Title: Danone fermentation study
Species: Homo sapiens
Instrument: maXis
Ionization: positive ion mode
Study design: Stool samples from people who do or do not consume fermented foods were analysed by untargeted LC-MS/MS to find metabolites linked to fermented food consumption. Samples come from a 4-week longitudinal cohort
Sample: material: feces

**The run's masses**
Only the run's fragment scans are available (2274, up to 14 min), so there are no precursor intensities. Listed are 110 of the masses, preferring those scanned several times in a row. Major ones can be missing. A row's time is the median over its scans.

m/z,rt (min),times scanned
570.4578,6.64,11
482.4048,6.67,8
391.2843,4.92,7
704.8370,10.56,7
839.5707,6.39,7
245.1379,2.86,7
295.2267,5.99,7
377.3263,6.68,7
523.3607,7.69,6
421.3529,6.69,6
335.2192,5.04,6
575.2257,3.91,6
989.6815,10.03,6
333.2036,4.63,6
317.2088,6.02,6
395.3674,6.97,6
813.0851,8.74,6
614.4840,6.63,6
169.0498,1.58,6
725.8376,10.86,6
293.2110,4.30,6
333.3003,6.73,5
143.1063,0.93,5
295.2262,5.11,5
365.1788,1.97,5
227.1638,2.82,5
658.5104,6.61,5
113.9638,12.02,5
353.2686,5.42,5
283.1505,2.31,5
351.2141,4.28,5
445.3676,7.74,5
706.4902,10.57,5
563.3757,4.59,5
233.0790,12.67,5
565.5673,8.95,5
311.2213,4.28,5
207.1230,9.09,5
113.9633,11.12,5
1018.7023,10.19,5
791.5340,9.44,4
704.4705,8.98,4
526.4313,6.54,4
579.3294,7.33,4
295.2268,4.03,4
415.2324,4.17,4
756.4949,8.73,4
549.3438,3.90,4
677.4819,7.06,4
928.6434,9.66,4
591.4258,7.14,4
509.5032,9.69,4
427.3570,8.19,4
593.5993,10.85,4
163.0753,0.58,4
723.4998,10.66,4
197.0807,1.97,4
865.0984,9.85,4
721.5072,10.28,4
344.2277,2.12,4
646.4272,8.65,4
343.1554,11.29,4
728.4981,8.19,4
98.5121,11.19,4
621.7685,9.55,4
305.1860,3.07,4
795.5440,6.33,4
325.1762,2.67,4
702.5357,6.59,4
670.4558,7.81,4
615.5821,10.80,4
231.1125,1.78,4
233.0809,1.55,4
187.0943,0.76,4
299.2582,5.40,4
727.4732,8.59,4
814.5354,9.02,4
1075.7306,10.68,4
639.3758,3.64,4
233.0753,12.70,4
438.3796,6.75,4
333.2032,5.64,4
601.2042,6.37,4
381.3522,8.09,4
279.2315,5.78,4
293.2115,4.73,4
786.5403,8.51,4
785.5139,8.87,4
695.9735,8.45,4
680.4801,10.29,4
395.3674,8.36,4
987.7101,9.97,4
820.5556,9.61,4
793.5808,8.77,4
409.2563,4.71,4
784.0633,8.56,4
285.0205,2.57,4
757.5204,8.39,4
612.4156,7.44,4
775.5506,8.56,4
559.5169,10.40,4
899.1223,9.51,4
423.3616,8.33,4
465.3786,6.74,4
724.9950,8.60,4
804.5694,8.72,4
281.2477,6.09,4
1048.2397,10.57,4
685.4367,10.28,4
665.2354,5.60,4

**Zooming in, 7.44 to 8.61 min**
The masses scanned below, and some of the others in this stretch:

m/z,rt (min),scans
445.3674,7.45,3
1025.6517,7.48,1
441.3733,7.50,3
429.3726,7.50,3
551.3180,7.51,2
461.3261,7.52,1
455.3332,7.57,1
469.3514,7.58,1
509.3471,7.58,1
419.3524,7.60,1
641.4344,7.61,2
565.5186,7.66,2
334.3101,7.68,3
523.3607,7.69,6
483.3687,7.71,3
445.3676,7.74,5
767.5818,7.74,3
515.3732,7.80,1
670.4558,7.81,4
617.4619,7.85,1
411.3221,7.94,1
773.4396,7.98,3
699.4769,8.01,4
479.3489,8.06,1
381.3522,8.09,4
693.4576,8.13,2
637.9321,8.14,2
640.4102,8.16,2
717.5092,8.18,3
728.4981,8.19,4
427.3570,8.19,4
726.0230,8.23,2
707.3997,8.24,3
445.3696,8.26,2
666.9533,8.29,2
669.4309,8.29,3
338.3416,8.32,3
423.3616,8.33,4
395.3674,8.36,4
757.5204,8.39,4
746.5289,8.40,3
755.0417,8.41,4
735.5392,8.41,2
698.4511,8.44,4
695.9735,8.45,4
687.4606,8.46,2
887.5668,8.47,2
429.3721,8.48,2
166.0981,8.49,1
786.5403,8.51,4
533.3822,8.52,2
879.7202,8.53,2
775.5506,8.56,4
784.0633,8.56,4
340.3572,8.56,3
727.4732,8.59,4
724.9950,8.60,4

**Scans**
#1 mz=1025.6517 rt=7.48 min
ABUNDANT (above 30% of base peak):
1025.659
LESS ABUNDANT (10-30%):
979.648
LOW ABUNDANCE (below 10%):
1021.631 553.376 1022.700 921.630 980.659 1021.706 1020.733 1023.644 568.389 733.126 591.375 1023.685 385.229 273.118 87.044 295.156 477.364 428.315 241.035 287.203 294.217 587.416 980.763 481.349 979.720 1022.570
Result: Neutral losses: CH2O2 to 979.648. By mass alone: 87.044 C4H7O2+. No formula scored well. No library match.

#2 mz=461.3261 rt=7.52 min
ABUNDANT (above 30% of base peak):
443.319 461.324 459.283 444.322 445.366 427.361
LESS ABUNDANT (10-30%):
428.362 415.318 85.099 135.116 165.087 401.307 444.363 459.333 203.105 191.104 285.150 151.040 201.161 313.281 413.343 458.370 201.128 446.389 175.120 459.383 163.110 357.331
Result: Ion formula probably C28H45O5+. Some main peaks are unassigned, so the spectrum may be mixed.

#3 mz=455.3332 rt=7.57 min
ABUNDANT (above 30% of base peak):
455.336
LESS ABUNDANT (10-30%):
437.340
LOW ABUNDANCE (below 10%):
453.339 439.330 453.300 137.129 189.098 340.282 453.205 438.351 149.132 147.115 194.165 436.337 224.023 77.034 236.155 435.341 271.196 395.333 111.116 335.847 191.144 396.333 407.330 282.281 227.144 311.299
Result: Neutral losses: CH4S to 407.330. By mass alone: 149.132 C11H17+, 111.116 C8H15+. No formula scored well. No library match.

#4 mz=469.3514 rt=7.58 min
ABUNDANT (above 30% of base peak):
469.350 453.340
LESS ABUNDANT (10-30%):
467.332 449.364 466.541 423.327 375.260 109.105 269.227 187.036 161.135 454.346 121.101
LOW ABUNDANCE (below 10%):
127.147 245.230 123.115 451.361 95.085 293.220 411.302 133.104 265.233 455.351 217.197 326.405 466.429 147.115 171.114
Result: By mass alone: 121.101 C9H13+, 95.085 C7H11+. No formula scored well. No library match.

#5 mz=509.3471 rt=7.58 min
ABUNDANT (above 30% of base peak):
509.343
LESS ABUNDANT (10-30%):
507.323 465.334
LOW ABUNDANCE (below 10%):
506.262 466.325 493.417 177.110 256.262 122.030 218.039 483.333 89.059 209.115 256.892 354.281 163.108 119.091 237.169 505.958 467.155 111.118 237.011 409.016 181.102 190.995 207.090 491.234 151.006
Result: By mass alone: 163.108 C6H15N2O3+, 89.059 C4H9O2+. No formula scored well. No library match.

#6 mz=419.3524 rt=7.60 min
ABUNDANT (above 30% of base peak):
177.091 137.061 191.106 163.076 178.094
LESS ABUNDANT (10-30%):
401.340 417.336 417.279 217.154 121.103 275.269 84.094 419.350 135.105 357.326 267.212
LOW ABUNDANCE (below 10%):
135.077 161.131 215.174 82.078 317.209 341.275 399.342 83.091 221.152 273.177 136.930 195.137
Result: Composition C27H47O3+; not identified further.

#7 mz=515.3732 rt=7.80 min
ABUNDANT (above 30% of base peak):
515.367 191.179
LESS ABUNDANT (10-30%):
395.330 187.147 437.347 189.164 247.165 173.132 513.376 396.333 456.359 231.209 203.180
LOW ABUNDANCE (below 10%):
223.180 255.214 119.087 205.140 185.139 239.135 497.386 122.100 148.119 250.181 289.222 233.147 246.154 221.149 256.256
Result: By mass alone: 173.132 C13H17+. No formula scored well. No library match.

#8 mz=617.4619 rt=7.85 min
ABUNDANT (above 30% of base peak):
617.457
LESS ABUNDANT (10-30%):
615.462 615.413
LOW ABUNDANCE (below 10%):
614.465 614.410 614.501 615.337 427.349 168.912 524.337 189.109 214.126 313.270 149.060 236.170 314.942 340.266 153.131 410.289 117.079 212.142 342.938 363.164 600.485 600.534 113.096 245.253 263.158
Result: By mass alone: 113.096 C7H13O+. No formula scored well. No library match.

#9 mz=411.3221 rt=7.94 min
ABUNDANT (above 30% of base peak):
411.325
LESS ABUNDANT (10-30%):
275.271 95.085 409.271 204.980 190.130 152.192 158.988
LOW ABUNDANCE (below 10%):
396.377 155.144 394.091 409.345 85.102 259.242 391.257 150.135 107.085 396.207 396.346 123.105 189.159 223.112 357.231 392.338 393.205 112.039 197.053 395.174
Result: By mass alone: 112.039 C5H6NO2+, 95.085 C7H11+, 85.102 C6H13+. No formula scored well. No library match.

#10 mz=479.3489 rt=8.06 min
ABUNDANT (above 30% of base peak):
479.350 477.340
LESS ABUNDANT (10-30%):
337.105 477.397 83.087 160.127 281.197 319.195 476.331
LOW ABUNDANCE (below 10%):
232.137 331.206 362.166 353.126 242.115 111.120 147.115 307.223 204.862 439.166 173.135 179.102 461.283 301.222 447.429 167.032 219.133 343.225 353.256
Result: Ion formula probably C30H48NaO3+. This scan alone may not settle the call.

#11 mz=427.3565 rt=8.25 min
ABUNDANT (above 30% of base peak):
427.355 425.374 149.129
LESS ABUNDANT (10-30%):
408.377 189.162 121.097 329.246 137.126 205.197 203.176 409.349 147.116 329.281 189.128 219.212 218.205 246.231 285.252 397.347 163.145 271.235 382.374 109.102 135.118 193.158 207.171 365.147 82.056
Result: Ion formula probably C29H47O2+.

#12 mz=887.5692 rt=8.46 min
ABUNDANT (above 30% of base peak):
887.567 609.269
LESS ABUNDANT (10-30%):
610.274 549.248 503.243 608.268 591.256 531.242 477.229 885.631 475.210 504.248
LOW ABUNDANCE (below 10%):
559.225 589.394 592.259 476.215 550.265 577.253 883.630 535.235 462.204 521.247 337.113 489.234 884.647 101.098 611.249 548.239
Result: Ion formula probably C55H75N4O6+. Estimated probability 0.65. Class: Tetrapyrroles and derivatives.
Possible structures for C55H74N4O6 [M+H]+ (probability):
- Bacteriochlorophyll B, CC=C1c2cc3[nH]c4c(c3C)C(=O)C(C(=O)OC)c4c3nc(cc4[nH]c(cc(n2)C1C)c(C(C)=O)c4C)C(C)C3CCC(=O)OCC=C(C)CCCC(C)CCCC(C)CCCC(C)C: 0.20
- C=Cc1c2[nH]c(c1C)C=C1NC(=C3c4[nH]c(c(C)c4C(=O)C3C(=O)OC)C=c3[nH]c(c(C=O)c3CC)=C2)C(CCC(=O)OCC=C(C)CCCC(C)CCCC(C)CCCC(C)C)C1C: 0.06
- something else: 0.74
Peaks:
- 337.113 = C14H17N4O6+
- 476.215 = C27H30N3O5+
- 477.229 = C30H29N4O2+
- 504.248 = C29H34N3O5+
- 549.248 = C33H33N4O4+
- 577.253 = C35H35N3O5+•
- 589.394 = C32H53N4O6+
- 591.256 = C35H35N4O5+
- 609.269 = C35H37N4O6+
- 887.567 = precursor

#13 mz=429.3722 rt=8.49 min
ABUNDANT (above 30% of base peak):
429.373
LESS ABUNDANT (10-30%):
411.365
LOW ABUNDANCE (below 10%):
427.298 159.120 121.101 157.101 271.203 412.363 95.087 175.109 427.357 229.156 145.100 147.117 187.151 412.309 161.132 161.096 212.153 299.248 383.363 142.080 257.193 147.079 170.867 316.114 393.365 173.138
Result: Ion formula probably C29H49O2+.

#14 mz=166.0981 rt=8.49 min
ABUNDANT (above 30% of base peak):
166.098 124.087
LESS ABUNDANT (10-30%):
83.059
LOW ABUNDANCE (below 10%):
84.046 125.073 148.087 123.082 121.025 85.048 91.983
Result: Neutral losses: C2H2O to 124.087. By mass alone: 148.087 C8H10N3+, 124.087 C6H10N3+. Ranked ion formulas (unconfirmed): C8H12N3O+, score 0.23. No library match.

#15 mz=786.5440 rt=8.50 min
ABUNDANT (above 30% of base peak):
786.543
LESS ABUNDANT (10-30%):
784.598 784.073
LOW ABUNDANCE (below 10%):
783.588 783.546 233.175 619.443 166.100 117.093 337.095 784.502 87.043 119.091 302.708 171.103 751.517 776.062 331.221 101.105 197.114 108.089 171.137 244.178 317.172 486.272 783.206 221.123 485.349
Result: Ion formula probably C46H77NO7P+. This scan alone may not settle the call.

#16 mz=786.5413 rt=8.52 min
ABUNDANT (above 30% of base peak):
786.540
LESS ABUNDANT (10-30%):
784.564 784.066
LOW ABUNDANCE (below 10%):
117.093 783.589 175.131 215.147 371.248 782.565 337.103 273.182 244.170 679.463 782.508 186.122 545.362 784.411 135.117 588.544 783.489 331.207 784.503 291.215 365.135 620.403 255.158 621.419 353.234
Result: Ion formula probably C46H77NO7P+. This scan alone may not settle the call.

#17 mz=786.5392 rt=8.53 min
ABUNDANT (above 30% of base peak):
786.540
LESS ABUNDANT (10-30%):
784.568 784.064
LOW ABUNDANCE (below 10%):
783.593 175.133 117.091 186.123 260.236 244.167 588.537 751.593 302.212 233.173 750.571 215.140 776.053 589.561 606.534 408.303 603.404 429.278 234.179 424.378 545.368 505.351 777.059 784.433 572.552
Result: Ion formula probably C46H77NO7P+. This scan alone may not settle the call.

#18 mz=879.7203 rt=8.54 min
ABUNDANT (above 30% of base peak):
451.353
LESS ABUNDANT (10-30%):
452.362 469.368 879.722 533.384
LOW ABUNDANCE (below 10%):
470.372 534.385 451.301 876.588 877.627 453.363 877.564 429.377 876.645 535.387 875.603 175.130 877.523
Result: Ion formula probably C58H96NaO4+. Estimated probability 0.88. Class: Steroids and steroid derivatives.
Peaks:
- 451.301 = C33H39O+
- 451.353 = C29H48NaO2+
- 469.368 = C31H49O3+
- 879.722 = precursor

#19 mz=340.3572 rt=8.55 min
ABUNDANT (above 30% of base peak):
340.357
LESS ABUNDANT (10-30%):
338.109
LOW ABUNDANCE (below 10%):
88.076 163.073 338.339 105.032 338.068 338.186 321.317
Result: Composition C22H46NO+; not identified further. This scan alone may not settle the call.

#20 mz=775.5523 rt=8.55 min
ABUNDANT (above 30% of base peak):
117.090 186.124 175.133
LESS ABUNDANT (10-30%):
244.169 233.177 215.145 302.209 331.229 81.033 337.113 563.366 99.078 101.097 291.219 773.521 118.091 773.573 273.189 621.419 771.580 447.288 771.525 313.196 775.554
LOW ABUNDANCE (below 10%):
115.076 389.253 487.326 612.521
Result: By mass alone: 115.076 C6H11O2+, 81.033 C5H5O+. No formula scored well. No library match.

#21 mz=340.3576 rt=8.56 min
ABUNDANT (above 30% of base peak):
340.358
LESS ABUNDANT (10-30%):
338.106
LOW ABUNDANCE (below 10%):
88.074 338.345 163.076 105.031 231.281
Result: Composition C22H46NO+; not identified further. This scan alone may not settle the call.

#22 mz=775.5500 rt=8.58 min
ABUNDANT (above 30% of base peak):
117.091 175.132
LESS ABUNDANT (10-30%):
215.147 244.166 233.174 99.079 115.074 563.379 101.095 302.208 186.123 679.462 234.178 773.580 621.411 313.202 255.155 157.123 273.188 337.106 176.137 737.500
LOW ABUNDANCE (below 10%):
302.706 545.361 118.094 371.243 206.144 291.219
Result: By mass alone: 157.123 C9H17O2+, 117.091 C6H13O2+. No formula scored well. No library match.

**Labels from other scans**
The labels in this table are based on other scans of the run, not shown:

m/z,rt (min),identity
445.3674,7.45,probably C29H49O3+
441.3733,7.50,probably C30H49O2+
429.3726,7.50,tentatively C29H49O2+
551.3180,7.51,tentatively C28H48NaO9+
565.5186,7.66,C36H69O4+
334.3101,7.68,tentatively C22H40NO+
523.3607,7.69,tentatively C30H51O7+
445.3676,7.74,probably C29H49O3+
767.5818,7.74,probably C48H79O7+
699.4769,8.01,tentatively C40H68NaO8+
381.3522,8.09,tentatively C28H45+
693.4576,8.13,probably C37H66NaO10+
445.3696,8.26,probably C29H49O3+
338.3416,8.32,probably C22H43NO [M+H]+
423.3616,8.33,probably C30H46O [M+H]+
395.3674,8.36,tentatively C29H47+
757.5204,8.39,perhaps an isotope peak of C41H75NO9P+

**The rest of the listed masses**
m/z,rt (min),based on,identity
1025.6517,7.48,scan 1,no label
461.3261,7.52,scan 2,tentatively C28H45O5+ (the spectrum may be mixed)
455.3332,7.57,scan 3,no label
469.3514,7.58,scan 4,no label
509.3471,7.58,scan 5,no label
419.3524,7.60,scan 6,probably C27H47O3+
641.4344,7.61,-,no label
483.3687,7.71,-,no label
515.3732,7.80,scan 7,no label
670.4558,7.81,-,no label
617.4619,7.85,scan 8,no label
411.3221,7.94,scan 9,no label
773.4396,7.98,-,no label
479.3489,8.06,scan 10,tentatively C30H48NaO3+
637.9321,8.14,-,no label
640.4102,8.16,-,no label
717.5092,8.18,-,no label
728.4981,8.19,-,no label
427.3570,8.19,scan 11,tentatively C29H47O2+
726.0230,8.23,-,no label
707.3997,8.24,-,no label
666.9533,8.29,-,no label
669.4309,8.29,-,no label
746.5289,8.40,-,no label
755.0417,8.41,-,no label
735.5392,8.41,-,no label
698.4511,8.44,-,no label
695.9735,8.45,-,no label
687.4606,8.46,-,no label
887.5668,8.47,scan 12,tentatively C55H75N4O6+
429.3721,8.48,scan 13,tentatively C29H49O2+
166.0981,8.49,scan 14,no label
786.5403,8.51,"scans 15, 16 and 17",tentatively C46H77NO7P+
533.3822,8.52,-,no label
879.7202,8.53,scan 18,tentatively C58H96NaO4+
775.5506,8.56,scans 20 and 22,no label
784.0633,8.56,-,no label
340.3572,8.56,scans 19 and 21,probably C22H46NO+
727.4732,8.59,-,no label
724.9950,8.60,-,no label